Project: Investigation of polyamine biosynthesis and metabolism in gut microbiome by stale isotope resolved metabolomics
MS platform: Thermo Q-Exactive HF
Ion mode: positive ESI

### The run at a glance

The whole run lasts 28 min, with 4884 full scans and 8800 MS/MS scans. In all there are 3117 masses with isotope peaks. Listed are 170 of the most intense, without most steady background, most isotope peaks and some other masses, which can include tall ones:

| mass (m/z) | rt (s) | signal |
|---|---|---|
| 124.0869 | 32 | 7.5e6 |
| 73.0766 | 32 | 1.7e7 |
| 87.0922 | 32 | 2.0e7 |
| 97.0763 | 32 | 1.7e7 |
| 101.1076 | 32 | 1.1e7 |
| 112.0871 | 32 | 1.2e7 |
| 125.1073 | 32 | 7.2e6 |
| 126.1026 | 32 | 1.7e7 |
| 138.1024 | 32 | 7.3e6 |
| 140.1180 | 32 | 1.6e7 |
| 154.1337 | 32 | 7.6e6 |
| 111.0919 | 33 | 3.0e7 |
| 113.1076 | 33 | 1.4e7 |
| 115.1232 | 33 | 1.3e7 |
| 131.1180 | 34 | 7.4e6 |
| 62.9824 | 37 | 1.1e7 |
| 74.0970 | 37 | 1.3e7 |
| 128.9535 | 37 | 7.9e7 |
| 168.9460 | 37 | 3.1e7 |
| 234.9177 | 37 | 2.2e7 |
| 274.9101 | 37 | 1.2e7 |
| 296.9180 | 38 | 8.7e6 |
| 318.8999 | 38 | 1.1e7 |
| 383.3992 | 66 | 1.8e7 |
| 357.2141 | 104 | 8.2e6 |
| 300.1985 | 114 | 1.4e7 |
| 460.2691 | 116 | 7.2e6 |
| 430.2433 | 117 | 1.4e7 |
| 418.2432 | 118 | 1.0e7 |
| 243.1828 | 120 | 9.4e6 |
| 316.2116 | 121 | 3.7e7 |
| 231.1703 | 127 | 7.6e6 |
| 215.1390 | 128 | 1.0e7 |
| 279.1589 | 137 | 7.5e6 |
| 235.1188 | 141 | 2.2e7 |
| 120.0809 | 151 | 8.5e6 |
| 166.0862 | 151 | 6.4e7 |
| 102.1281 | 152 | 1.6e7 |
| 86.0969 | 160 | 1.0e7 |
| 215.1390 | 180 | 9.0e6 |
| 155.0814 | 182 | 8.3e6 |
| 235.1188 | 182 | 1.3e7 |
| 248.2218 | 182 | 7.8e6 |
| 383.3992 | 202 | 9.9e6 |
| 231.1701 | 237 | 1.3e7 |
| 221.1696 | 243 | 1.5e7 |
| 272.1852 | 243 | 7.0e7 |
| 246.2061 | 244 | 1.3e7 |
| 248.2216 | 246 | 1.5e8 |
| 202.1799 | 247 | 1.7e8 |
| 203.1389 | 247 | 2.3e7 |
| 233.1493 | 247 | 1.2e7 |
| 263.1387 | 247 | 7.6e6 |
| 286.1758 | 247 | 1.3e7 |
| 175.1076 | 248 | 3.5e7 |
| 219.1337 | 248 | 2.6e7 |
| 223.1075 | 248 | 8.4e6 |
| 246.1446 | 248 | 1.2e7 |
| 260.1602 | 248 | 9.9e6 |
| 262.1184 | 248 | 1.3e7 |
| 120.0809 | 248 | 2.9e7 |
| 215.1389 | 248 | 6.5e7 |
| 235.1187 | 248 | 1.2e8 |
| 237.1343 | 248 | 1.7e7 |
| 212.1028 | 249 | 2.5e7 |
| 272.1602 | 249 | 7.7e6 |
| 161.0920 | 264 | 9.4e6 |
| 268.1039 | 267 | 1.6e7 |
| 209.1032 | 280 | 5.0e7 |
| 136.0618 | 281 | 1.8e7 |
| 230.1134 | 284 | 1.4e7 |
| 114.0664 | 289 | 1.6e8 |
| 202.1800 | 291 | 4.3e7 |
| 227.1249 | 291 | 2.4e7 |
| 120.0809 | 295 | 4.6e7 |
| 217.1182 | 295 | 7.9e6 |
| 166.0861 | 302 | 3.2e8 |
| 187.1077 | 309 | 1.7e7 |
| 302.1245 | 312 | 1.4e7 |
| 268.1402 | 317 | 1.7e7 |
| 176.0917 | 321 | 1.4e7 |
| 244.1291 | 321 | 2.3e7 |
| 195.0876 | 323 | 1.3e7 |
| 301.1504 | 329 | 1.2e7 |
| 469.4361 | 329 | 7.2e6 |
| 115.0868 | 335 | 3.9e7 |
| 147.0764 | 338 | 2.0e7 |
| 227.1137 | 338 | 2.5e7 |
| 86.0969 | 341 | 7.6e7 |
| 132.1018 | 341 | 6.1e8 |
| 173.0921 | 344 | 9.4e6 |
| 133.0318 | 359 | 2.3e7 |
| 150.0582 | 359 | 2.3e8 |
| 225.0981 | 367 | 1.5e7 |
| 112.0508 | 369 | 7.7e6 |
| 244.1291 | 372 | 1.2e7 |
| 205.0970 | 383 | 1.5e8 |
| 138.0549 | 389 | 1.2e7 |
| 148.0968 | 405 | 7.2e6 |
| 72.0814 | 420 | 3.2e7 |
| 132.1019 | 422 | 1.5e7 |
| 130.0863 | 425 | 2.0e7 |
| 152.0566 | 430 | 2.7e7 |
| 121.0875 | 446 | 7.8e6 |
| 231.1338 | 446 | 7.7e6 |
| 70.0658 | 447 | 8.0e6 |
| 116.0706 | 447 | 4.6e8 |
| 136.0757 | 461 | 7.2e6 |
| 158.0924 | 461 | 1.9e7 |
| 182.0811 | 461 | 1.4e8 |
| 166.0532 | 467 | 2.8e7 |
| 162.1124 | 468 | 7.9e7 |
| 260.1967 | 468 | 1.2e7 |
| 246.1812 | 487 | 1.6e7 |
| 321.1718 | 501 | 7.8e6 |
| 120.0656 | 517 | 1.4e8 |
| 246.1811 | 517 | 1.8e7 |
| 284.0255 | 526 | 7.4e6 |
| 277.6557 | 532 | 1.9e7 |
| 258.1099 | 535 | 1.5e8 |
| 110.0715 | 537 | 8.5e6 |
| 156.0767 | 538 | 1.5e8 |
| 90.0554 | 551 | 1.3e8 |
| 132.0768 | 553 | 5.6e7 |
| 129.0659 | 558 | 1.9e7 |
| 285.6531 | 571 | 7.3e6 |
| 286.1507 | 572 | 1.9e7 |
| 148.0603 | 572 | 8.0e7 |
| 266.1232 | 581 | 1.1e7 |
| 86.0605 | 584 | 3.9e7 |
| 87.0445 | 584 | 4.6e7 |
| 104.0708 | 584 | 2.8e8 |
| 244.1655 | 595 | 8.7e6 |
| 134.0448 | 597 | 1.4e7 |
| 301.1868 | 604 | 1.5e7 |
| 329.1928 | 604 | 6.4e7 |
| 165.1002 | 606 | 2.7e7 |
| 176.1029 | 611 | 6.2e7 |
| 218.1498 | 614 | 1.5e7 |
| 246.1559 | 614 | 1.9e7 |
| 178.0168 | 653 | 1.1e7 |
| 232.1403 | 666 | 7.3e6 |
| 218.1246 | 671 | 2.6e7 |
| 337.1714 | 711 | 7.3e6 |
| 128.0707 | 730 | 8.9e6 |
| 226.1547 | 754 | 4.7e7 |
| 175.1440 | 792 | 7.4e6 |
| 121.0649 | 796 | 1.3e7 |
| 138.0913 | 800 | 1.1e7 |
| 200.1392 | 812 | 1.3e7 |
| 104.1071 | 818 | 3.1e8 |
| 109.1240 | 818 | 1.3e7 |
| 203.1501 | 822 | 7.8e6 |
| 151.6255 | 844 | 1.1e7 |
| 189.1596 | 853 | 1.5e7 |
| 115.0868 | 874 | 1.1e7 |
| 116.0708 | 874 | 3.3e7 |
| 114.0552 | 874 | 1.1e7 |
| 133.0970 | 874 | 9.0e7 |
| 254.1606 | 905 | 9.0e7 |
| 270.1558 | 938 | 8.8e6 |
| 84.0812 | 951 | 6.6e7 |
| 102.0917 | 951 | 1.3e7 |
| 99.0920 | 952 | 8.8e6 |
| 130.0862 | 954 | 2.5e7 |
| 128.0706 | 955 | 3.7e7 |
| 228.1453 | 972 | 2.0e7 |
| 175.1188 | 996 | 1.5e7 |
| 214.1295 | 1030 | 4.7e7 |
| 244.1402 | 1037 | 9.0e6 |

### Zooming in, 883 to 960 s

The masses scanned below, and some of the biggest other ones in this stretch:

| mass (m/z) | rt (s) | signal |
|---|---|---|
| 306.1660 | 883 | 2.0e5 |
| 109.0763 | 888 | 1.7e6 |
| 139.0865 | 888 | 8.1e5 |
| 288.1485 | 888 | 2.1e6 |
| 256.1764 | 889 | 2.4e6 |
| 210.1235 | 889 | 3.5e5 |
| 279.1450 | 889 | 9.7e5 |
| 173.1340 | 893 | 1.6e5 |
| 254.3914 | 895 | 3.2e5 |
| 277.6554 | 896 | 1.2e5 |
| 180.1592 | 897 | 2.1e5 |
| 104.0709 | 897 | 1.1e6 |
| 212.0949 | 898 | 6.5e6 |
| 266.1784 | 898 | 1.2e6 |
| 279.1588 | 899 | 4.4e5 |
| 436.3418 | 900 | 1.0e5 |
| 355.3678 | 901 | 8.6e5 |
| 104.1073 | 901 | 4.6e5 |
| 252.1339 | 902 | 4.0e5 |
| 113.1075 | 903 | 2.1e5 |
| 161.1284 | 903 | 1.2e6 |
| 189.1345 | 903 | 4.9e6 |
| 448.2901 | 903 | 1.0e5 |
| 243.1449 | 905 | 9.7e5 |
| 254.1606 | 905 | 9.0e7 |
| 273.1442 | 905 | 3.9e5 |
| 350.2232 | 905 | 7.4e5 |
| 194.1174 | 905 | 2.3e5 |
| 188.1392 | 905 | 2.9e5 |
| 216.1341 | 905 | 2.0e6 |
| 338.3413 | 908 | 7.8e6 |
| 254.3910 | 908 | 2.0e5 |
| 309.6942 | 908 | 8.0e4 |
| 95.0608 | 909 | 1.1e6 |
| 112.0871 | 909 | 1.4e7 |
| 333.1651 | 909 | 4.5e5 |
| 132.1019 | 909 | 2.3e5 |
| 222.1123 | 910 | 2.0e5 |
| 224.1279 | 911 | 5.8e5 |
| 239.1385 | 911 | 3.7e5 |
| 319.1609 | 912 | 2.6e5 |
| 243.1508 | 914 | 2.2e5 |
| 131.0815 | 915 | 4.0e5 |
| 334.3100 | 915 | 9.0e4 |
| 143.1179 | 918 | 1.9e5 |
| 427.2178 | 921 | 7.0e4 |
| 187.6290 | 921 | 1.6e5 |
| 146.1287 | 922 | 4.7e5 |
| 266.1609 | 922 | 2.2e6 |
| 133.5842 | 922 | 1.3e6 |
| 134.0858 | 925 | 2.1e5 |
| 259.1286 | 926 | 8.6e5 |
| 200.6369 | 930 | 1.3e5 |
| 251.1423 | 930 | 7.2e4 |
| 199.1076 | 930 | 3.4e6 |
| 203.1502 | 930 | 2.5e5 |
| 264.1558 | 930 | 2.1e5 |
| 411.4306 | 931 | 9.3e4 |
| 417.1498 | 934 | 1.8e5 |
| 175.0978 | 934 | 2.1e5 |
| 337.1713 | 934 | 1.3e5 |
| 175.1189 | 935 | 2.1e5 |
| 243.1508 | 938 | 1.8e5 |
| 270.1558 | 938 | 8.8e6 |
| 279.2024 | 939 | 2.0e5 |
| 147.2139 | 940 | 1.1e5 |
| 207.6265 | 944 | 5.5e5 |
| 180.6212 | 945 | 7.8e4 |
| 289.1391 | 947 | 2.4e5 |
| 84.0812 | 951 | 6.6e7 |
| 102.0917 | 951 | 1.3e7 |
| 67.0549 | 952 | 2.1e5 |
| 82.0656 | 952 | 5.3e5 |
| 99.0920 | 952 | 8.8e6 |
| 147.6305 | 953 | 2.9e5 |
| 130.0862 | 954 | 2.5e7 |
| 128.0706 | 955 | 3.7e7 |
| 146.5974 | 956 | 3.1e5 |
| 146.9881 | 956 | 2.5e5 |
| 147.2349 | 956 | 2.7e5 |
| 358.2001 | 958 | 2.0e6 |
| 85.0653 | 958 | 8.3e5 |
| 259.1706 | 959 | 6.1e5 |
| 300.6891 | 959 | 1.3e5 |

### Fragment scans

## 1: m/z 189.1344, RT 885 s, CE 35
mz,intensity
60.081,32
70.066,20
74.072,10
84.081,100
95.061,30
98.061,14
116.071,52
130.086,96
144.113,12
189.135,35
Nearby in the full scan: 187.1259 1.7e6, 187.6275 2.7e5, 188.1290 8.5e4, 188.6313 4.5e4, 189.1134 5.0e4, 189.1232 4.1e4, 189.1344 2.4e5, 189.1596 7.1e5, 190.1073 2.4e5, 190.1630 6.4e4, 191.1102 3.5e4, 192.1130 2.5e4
Composition C7H17N4O2+; not identified further. Likely class: Carboxylic acids and derivatives.
Peaks: m/z 189.135 precursor; m/z 144.113 C6H14N3O+; m/z 130.086 C6H12NO2+; m/z 116.071 C5H10NO2+; m/z 98.061 C5H8NO+; m/z 95.061 C5H7N2+; m/z 84.081 C5H10N+; m/z 70.066 C4H8N+; m/z 60.081 C3H10N+

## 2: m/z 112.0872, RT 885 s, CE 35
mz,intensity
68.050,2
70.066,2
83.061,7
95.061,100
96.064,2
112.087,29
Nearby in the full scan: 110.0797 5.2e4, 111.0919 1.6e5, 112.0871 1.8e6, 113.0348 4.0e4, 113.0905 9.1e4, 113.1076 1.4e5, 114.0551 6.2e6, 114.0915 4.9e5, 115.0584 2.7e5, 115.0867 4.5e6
C5H9N3, seen as [M+H]+; assigned to Histamine, NCCc1c[nH]cn1. Likely class: Organonitrogen compounds.
Peaks: m/z 112.087 precursor; m/z 95.061 C5H7N2+; m/z 83.061 C4H7N2+
Structure candidates for C5H9N3 [M+H]+, most likely first: Histamine, NCCc1c[nH]cn1: 97%; other: 3%

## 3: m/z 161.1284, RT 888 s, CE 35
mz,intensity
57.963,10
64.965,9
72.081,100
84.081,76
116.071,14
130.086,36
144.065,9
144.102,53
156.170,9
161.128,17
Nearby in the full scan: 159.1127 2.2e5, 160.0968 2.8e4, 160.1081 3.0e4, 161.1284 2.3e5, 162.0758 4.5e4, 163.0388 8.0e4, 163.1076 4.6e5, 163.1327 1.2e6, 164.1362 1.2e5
Composition C7H17N2O2+; not identified further. Likely class: Carboxylic acids and derivatives.
Peaks: m/z 161.128 precursor; m/z 144.102 C7H14NO2+; m/z 130.086 C6H12NO2+; m/z 116.071 C5H10NO2+; m/z 84.081 C5H10N+; m/z 72.081 C4H10N+

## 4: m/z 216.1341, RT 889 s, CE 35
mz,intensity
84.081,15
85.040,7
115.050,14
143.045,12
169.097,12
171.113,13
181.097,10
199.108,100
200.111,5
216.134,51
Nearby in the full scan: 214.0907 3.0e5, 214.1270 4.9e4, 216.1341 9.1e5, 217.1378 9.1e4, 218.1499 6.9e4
Composition C9H18N3O3+; not identified further. Likely class: Carboxylic acids and derivatives.
Peaks: m/z 216.134 precursor; m/z 199.108 C9H15N2O3+; m/z 181.097 C9H13N2O2+; m/z 171.113 C8H15N2O2+; m/z 169.097 C8H13N2O2+; m/z 143.045 C5H7N2O3+; m/z 115.050 C4H7N2O2+; m/z 85.040 C3H5N2O+; m/z 84.081 C5H10N+

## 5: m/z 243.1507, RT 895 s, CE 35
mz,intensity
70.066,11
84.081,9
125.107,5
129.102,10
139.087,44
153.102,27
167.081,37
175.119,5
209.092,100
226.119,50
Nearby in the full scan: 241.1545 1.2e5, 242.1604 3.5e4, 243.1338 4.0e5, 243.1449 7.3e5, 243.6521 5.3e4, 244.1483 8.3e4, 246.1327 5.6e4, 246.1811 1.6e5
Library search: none. No formula scored well. Small ions: 153.102 C8H13N2O+, 139.087 C7H11N2O+, 129.102 C6H13N2O+, 125.107 C7H13N2+, 84.081 C5H10N+, 70.066 C4H8N+. The spectrum may be mixed.

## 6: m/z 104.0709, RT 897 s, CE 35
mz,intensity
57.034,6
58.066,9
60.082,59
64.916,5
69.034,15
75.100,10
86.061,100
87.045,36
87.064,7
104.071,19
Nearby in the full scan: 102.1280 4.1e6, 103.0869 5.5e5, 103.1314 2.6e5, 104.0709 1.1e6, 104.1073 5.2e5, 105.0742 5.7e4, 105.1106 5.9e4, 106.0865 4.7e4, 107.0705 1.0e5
Likely 3-aminoisobutanoic acid, CC(CN)C(=O)O or a close isomer (C4H9NO2, [M+H]+).
Peaks: m/z 104.071 precursor; m/z 87.045 C4H7O2+; m/z 86.061 C4H8NO+; m/z 69.034 C4H5O+; m/z 60.082 C3H10N+; m/z 58.066 C3H8N+; m/z 57.034 C3H5O+
Structure candidates for C4H9NO2 [M+H]+, most likely first: 3-aminoisobutanoic acid, CC(CN)C(=O)O: 43%; other: 57%

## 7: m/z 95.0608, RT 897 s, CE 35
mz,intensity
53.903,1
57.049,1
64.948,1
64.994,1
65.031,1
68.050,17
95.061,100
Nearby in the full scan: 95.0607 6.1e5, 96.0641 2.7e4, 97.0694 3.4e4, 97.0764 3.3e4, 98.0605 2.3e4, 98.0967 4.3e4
Elutes with scan 2, and the two masses fit one molecule, C5H9N3, as [M+H]+ there and [M+H-NH3]+ here. From this scan alone: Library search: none. No formula scored well. Losses from the precursor: HCN to 68.050. Small ions: 68.050 C4H6N+.

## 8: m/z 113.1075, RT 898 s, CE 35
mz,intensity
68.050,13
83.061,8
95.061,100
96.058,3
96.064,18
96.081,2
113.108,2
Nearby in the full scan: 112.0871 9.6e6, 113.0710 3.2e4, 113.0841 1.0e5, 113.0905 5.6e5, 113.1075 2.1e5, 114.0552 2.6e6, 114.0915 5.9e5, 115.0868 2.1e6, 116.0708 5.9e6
Ion C6H13N2+, likely [M+H]+ of C6H12N2; structure open. Some main peaks are unassigned, so the spectrum may be mixed. The spectrum may be mixed.

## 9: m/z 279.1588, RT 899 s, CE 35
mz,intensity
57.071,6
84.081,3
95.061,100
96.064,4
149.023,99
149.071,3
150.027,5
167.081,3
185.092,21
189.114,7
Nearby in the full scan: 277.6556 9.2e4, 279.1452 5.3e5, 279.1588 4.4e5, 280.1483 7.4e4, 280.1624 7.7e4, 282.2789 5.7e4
Composition C16H23O4+; not identified further. The spectrum may be mixed.

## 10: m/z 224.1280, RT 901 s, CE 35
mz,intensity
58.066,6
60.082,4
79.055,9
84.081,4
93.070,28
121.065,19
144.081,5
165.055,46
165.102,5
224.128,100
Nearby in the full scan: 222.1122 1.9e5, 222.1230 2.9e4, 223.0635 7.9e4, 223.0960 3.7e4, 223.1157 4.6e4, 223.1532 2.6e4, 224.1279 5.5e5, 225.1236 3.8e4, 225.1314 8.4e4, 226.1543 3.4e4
Composition C12H18NO3+; not identified further.
Peaks: m/z 224.128 precursor; m/z 165.055 C9H9O3+; m/z 144.081 C10H10N+; m/z 121.065 C8H9O+; m/z 93.070 C7H9+; m/z 84.081 C5H10N+; m/z 79.055 C6H7+; m/z 60.082 C3H10N+; m/z 58.066 C3H8N+
Structure candidates for C12H18NO3 [M]+, most likely first: tyrosine betaine, C[N+](C)(C)C(Cc1ccc(O)cc1)C(=O)O: 10%; C[N+](C)(C)CC(OC(=O)O)c1ccccc1 (in silico): 5%; other: 85%

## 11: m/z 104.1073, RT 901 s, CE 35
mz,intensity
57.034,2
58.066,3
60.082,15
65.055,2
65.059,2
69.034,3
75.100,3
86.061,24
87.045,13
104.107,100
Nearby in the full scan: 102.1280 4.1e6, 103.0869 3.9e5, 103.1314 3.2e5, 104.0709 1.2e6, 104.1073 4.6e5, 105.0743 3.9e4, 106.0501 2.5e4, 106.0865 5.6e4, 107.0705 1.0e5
Composition C5H14NO+; not identified further. A better scan would help confirm this. The spectrum may be mixed.

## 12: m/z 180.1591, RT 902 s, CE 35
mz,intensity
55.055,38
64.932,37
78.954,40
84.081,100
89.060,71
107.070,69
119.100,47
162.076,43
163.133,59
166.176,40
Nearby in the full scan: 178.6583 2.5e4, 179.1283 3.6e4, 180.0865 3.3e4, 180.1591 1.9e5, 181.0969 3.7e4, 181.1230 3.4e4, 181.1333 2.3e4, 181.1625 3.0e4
Best ion formula, uncertain: C8H22NO3+.
Peaks: m/z 163.133 C8H19O3+; m/z 107.070 C4H11O3+; m/z 89.060 C4H9O2+; m/z 84.081 C5H10N+; m/z 55.055 C4H7+

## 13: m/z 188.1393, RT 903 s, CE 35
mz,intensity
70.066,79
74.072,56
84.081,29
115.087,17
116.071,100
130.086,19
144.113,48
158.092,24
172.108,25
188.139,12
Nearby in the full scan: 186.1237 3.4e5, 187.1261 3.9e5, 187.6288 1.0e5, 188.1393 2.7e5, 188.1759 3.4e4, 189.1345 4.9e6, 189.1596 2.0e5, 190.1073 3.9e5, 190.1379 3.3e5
Ion C8H18N3O2+, likely [M+H]+ of C8H17N3O2; structure open.
Peaks: m/z 188.139 precursor; m/z 172.108 C7H14N3O2+; m/z 158.092 C6H12N3O2+; m/z 144.113 C6H14N3O+; m/z 130.086 C6H12NO2+; m/z 116.071 C5H10NO2+; m/z 115.087 C5H11N2O+; m/z 84.081 C5H10N+; m/z 70.066 C4H8N+

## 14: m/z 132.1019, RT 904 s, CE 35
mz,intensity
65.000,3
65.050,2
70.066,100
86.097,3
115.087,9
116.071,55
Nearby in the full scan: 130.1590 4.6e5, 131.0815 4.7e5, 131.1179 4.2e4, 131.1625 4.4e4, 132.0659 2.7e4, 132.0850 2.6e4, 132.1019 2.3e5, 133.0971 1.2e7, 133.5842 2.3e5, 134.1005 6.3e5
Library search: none. No formula scored well. Small ions: 116.071 C5H10NO2+, 70.066 C4H8N+. Possible markers: 70.066 (proline immonium).

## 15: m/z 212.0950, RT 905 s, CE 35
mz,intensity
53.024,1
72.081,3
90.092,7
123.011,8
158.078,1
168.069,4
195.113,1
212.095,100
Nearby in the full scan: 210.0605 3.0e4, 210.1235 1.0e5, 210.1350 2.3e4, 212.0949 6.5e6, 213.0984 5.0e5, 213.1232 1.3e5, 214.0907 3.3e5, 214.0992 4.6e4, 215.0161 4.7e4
Composition C7H18NO4S+; not identified further.
Peaks: m/z 212.095 precursor; m/z 168.069 C5H14NO3S+; m/z 123.011 C3H7O3S+; m/z 90.092 C4H12NO+; m/z 72.081 C4H10N+

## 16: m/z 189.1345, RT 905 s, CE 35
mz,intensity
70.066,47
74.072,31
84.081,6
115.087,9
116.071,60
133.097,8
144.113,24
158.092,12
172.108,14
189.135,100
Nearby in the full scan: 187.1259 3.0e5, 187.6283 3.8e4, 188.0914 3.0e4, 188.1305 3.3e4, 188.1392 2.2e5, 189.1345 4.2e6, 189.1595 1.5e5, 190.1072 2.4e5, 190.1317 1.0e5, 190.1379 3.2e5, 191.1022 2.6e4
[M+H]+ of Targinine (C7H16N4O2); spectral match. CNC(=N)NCCCC(N)C(=O)O.
Peaks: m/z 189.135 precursor; m/z 172.108 C7H14N3O2+; m/z 158.092 C6H12N3O2+; m/z 144.113 C6H14N3O+; m/z 133.097 C5H13N2O2+; m/z 116.071 C5H10NO2+; m/z 115.087 C5H11N2O+; m/z 70.066 C4H8N+

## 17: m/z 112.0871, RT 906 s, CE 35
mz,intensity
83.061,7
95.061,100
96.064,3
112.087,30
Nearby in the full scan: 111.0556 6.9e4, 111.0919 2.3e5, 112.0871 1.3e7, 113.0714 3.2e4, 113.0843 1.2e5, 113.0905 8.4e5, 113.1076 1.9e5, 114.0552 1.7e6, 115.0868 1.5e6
C5H9N3, seen as [M+H]+; assigned to Histamine, NCCc1c[nH]cn1. Likely class: Organonitrogen compounds.
Peaks: m/z 112.087 precursor; m/z 95.061 C5H7N2+; m/z 83.061 C4H7N2+
Structure candidates for C5H9N3 [M+H]+, most likely first: Histamine, NCCc1c[nH]cn1: 97%; other: 3%

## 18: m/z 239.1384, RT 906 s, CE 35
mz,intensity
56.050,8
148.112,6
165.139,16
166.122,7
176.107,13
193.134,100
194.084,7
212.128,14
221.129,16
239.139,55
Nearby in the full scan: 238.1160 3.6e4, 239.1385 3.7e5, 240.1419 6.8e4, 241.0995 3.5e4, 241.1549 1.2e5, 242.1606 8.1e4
Composition C12H19N2O3+; not identified further.
Peaks: m/z 239.139 precursor; m/z 221.129 C12H17N2O2+; m/z 212.128 C11H18NO3+; m/z 193.134 C11H17N2O+; m/z 176.107 C11H14NO+; m/z 166.122 C10H16NO+; m/z 165.139 C10H17N2+; m/z 148.112 C10H14N+; m/z 56.050 C3H6N+
Structure candidates for C12H18N2O3 [M+H]+, most likely first: O=C(O)C1C2CNCC(C2)C2CCCC(=O)N21: 4%; 2-amino-6-(2-formyl-5-methylpyrrol-1-yl)hexanoic acid, Cc1ccc(C=O)n1CCCCC(N)C(=O)O (in silico): 4%; O=C(O)C1CC2(CN1)CC1(CCCC1)NC2=O: 3%; other: 89%

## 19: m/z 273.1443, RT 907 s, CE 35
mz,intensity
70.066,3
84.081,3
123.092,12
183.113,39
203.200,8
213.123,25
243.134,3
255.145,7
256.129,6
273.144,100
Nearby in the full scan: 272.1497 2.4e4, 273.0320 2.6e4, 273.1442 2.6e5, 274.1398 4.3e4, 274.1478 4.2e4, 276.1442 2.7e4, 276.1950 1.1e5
Composition C12H21N2O5+; not identified further. Likely class: Carboxylic acids and derivatives.
Peaks: m/z 273.144 precursor; m/z 243.134 C11H19N2O4+; m/z 213.123 C10H17N2O3+; m/z 183.113 C9H15N2O2+; m/z 123.092 C7H11N2+; m/z 84.081 C5H10N+; m/z 70.066 C4H8N+

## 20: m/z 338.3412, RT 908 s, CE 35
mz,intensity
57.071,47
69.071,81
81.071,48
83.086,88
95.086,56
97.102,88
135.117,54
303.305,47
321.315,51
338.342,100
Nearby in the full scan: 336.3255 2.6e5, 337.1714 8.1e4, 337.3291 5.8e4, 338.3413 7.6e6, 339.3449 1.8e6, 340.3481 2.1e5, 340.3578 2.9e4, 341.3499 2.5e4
Composition C22H44NO+; not identified further. Likely class: Fatty Acyls.
Peaks: m/z 338.342 precursor; m/z 303.305 C22H39+; m/z 135.117 C10H15+; m/z 97.102 C7H13+; m/z 95.086 C7H11+; m/z 83.086 C6H11+; m/z 81.071 C6H9+; m/z 69.071 C5H9+; m/z 57.071 C4H9+

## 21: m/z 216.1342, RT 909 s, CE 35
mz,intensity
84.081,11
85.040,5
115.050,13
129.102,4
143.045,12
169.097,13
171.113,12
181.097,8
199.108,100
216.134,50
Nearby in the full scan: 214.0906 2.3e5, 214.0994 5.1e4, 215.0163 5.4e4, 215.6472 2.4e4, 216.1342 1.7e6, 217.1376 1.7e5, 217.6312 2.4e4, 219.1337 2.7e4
Composition C9H18N3O3+; not identified further. Likely class: Carboxylic acids and derivatives.
Peaks: m/z 216.134 precursor; m/z 199.108 C9H15N2O3+; m/z 181.097 C9H13N2O2+; m/z 171.113 C8H15N2O2+; m/z 169.097 C8H13N2O2+; m/z 143.045 C5H7N2O3+; m/z 129.102 C6H13N2O+; m/z 115.050 C4H7N2O2+; m/z 85.040 C3H5N2O+; m/z 84.081 C5H10N+

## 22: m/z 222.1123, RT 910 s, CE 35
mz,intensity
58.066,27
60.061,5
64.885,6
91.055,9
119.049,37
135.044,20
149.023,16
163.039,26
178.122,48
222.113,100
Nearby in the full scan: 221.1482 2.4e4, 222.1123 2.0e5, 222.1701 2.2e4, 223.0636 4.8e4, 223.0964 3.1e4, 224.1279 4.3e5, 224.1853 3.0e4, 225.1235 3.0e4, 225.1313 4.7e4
Composition C12H16NO3+; not identified further.
Peaks: m/z 222.113 precursor; m/z 178.122 C11H16NO+; m/z 163.039 C9H7O3+; m/z 149.023 C8H5O3+; m/z 135.044 C8H7O2+; m/z 119.049 C8H7O+; m/z 91.055 C7H7+; m/z 58.066 C3H8N+
Structure candidates for C12H16NO3 [M]+, most likely first: C[N+](C)(C)CC(=O)c1ccc(C(=O)O)cc1 (in silico): 9%; C[N+](C)(C)C(C(=O)O)C(=O)c1ccccc1 (in silico): 7%; other: 84%

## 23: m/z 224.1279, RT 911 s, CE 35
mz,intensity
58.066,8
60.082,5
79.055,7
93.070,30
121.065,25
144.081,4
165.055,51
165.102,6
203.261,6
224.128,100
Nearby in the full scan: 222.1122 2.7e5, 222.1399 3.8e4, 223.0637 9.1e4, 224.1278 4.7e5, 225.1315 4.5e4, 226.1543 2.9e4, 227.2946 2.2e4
Composition C12H18NO3+; not identified further.
Peaks: m/z 224.128 precursor; m/z 165.055 C9H9O3+; m/z 144.081 C10H10N+; m/z 121.065 C8H9O+; m/z 93.070 C7H9+; m/z 79.055 C6H7+; m/z 60.082 C3H10N+; m/z 58.066 C3H8N+
Structure candidates for C12H18NO3 [M]+, most likely first: tyrosine betaine, C[N+](C)(C)C(Cc1ccc(O)cc1)C(=O)O: 10%; C[N+](C)(C)CC(OC(=O)O)c1ccccc1 (in silico): 5%; other: 85%

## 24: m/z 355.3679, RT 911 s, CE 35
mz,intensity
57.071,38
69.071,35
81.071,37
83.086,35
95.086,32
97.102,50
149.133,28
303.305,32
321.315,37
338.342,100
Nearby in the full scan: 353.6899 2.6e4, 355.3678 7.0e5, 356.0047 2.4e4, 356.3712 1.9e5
Composition C22H47N2O+; not identified further.
Peaks: m/z 338.342 C22H44NO+; m/z 149.133 C11H17+; m/z 97.102 C7H13+; m/z 95.086 C7H11+; m/z 83.086 C6H11+; m/z 81.071 C6H9+; m/z 69.071 C5H9+; m/z 57.071 C4H9+

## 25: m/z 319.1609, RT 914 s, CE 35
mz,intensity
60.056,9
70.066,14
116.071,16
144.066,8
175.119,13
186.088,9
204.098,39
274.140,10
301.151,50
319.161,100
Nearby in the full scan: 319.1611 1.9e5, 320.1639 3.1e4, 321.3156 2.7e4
Ion C12H23N4O6+, likely [M+H]+ of C12H22N4O6; structure open. Likely class: Carboxylic acids and derivatives.
Peaks: m/z 319.161 precursor; m/z 301.151 C12H21N4O5+; m/z 274.140 C11H20N3O5+; m/z 204.098 C7H14N3O4+; m/z 186.088 C7H12N3O3+; m/z 175.119 C6H15N4O2+; m/z 144.066 C6H10NO3+; m/z 116.071 C5H10NO2+; m/z 70.066 C4H8N+
Structure candidates for C12H22N4O6 [M+H]+, most likely first: Imidazolone A, NC(CCCN=C1NC(=O)C(CC(O)C(O)CO)N1)C(=O)O: 32%; NC1=NC(CC(O)C(O)CO)C(=O)N1CCCC(N)C(=O)O: 9%; N=C1NC(=O)C(CC(O)C(O)CO)N1CCCC(N)C(=O)O: 7%; CC1(O)NC(=NCCCC(N)C(=O)O)NC(C)(C(=O)O)C1O: 4%; other: 48%

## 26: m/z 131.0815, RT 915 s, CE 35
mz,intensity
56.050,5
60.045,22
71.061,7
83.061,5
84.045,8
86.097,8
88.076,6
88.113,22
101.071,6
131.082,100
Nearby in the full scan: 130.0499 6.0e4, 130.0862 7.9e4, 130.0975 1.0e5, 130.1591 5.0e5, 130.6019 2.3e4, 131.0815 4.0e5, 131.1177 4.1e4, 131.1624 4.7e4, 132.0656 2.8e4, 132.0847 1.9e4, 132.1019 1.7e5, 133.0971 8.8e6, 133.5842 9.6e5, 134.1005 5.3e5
Composition C5H11N2O2+; not identified further.
Peaks: m/z 131.082 precursor; m/z 101.071 C4H9N2O+; m/z 88.076 C4H10NO+; m/z 84.045 C4H6NO+; m/z 83.061 C4H7N2+; m/z 71.061 C3H7N2+; m/z 60.045 C2H6NO+; m/z 56.050 C3H6N+

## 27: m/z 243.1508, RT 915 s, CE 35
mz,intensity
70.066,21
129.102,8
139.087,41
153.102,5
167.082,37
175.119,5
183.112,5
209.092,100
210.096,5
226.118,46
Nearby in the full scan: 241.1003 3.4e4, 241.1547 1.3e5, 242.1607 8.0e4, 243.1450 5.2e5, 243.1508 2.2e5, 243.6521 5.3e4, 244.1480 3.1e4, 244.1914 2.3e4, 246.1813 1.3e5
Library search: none. No formula scored well. Small ions: 139.087 C7H11N2O+, 129.102 C6H13N2O+, 70.066 C4H8N+. Possible markers: 70.066 (proline immonium). The spectrum may be mixed.

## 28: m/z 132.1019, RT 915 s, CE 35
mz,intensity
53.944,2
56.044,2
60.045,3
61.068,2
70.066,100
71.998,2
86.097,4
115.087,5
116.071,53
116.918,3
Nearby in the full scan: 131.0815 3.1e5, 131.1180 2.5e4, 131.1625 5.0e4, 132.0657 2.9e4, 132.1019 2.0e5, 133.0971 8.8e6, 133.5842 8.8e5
Ion C6H14NO2+, likely [M+H]+ of C6H13NO2; structure open.
Peaks: m/z 116.071 C5H10NO2+; m/z 86.097 C5H12N+; m/z 70.066 C4H8N+
Structure candidates for C6H13NO2 [M+H]+, most likely first: Leucine, CC(C)CC(N)C(=O)O: 13%; other: 87%

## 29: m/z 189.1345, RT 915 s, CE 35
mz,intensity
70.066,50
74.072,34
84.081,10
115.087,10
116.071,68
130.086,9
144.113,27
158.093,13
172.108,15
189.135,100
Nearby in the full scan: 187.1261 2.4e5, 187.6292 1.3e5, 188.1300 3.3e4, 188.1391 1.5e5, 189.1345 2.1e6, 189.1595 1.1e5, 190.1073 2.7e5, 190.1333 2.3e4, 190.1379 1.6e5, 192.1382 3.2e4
[M+H]+, C7H16N4O2, CNC(=N)NCCCC(N)C(=O)O, Targinine [level 2]. Class: Carboxylic acids and derivatives.
Peaks: m/z 189.135 precursor; m/z 172.108 C7H14N3O2+; m/z 158.093 C6H12N3O2+; m/z 144.113 C6H14N3O+; m/z 116.071 C5H10NO2+; m/z 115.087 C5H11N2O+; m/z 70.066 C4H8N+

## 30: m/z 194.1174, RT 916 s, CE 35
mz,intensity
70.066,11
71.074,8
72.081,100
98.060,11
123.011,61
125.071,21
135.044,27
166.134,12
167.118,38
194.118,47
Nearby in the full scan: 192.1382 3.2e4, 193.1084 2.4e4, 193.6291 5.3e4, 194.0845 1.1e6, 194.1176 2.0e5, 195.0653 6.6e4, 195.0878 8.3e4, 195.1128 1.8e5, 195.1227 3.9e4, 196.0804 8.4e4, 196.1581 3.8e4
Composition C11H16NO2+; not identified further.
Peaks: m/z 194.118 precursor; m/z 135.044 C8H7O2+; m/z 98.060 C5H8NO+; m/z 72.081 C4H10N+; m/z 70.066 C4H8N+
Structure candidates for C11H15NO2 [M+H]+, most likely first: 3,4-Methylenedioxy-N-methylamphetamine (MDMA), CNC(C)Cc1ccc2c(c1)OCO2: 27%; 1,3-Benzodioxolylbutanamine, CCC(N)Cc1ccc2c(c1)OCO2: 6%; other: 67%

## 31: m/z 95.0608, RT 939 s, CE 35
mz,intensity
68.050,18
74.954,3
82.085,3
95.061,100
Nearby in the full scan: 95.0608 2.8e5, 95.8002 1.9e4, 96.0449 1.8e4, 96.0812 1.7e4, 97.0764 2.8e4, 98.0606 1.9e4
This mass peaks at the same time as that of scan 2, and the two masses fit one molecule, C5H9N3, as [M+H]+ there and [M+H-NH3]+ here. That would make the ion C5H7N2+.
Peaks: m/z 95.061 precursor; m/z 68.050 C4H6N+
Structure candidates for C5H6N2 [M+H]+, most likely first: 2-methylpyrazine, Cc1cnccn1: 35%; other: 65%

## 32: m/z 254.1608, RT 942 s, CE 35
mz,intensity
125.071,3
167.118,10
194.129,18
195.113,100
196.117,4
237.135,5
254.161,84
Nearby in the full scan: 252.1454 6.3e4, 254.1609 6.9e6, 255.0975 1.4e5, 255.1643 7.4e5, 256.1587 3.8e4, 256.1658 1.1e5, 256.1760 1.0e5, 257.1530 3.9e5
Tentatively Verpacamide A, NC(N)=NCCCC1NC(=O)C2CCCN2C1=O or a related isomer (C11H19N5O2, [M+H]+). Likely class: Carboxylic acids and derivatives.
Peaks: m/z 254.161 precursor; m/z 237.135 C11H17N4O2+; m/z 195.113 C10H15N2O2+; m/z 194.129 C10H16N3O+; m/z 167.118 C9H15N2O+

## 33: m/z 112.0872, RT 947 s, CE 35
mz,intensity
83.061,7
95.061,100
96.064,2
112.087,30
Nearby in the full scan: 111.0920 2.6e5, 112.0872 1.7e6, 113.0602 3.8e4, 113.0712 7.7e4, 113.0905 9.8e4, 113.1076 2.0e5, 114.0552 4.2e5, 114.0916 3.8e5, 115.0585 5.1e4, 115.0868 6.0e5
C5H9N3, seen as [M+H]+; assigned to Histamine, NCCc1c[nH]cn1. Likely class: Organonitrogen compounds.
Peaks: m/z 112.087 precursor; m/z 95.061 C5H7N2+; m/z 83.061 C4H7N2+
Structure candidates for C5H9N3 [M+H]+, most likely first: Histamine, NCCc1c[nH]cn1: 97%; other: 3%

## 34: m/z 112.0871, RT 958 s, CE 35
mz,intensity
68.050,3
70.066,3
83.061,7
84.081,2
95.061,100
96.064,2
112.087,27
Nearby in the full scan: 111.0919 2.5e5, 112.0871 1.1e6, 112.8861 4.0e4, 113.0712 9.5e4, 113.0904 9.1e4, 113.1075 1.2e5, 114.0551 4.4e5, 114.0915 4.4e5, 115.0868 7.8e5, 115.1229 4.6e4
Ion C5H10N3+, likely [M+H]+ of C5H9N3; structure open.
Peaks: m/z 112.087 precursor; m/z 95.061 C5H7N2+; m/z 83.061 C4H7N2+
Structure candidates for C5H9N3 [M+H]+, most likely first: Histamine, NCCc1c[nH]cn1: 43%; other: 57%

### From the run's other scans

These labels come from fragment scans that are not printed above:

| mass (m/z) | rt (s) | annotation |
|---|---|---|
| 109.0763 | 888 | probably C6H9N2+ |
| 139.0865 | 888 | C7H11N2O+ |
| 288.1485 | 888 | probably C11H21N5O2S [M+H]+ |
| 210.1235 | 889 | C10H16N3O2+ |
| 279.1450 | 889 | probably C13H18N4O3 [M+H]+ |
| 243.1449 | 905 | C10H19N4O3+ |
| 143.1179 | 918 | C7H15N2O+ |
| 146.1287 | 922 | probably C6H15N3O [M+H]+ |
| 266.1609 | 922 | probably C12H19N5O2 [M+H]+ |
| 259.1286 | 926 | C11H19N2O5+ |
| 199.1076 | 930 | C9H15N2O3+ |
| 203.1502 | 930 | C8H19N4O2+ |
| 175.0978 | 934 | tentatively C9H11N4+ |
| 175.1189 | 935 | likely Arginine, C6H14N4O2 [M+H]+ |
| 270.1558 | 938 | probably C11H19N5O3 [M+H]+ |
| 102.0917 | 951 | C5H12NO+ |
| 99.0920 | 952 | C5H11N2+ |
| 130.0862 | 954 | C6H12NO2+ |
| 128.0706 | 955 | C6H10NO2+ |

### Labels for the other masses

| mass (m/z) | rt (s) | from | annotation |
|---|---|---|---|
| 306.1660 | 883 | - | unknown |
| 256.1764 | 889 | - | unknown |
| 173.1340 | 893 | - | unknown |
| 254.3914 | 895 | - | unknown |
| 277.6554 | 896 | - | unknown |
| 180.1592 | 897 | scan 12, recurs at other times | tentatively C8H22NO3+ (perhaps background, or a peak's tail) |
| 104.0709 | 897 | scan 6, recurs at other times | likely 3-aminoisobutanoic acid or an isomer, C4H9NO2 [M+H]+ (perhaps background, or a peak's tail) |
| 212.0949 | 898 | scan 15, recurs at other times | C7H18NO4S+ (perhaps background, or a peak's tail) |
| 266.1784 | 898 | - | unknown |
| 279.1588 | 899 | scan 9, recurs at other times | probably C16H23O4+ (the spectrum may be mixed) (perhaps background, or a peak's tail) |
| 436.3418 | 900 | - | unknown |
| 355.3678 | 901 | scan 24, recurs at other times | C22H47N2O+ (perhaps background, or a peak's tail) |
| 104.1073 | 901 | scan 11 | probably C5H14NO+ (the spectrum may be mixed) |
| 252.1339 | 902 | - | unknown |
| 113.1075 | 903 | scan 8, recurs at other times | probably C6H12N2 [M+H]+ (the spectrum may be mixed) (perhaps background, or a peak's tail) |
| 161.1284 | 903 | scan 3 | C7H17N2O2+ |
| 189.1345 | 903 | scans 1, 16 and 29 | putatively Targinine, C7H16N4O2 [M+H]+ |
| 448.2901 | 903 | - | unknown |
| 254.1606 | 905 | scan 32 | tentatively Verpacamide A or an isomer, C11H19N5O2 [M+H]+ |
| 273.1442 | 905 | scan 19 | C12H21N2O5+ |
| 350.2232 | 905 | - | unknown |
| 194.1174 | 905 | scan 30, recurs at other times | C11H16NO2+ (perhaps background, or a peak's tail) |
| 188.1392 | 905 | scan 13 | probably C8H17N3O2 [M+H]+ |
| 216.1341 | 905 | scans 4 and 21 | C9H18N3O3+ |
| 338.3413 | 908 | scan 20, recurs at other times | C22H44NO+ (perhaps background, or a peak's tail) |
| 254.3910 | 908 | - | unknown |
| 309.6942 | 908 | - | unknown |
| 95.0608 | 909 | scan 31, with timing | probably [M+H-NH3]+ of the molecule that gives 112.0871 (Histamine) |
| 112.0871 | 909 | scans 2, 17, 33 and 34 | Histamine, C5H9N3 [M+H]+ |
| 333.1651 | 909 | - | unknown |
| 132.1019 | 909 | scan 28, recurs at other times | probably C6H13NO2 [M+H]+ (perhaps background, or a peak's tail) |
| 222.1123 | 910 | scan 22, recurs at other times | C12H16NO3+ (perhaps background, or a peak's tail) |
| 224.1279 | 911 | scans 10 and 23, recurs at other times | C12H18NO3+ (perhaps background, or a peak's tail) |
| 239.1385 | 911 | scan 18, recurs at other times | C12H19N2O3+ (perhaps background, or a peak's tail) |
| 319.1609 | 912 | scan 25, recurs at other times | probably C12H22N4O6 [M+H]+ (perhaps background, or a peak's tail) |
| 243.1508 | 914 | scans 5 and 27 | unknown |
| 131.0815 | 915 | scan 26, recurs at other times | C5H11N2O2+ (perhaps background, or a peak's tail) |
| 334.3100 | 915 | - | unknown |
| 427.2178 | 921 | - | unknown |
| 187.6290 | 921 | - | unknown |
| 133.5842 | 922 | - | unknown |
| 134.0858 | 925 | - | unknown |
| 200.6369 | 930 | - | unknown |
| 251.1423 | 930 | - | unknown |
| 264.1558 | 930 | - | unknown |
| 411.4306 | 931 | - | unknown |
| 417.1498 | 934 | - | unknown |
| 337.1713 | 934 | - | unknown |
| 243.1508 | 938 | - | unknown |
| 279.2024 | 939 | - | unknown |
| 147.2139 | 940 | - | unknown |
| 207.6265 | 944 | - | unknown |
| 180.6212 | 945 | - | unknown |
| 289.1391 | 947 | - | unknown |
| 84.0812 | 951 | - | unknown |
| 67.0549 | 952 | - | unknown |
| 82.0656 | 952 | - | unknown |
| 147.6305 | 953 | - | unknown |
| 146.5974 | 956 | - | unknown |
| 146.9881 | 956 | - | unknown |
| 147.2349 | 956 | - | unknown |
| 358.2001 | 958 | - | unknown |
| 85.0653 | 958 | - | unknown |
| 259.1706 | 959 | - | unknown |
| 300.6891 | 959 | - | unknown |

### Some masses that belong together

- At 909 s, 2 masses probably come from one molecule, Histamine (C5H9N3): 112.0871 [M+H]+ and 95.0608 [M+H-NH3]+.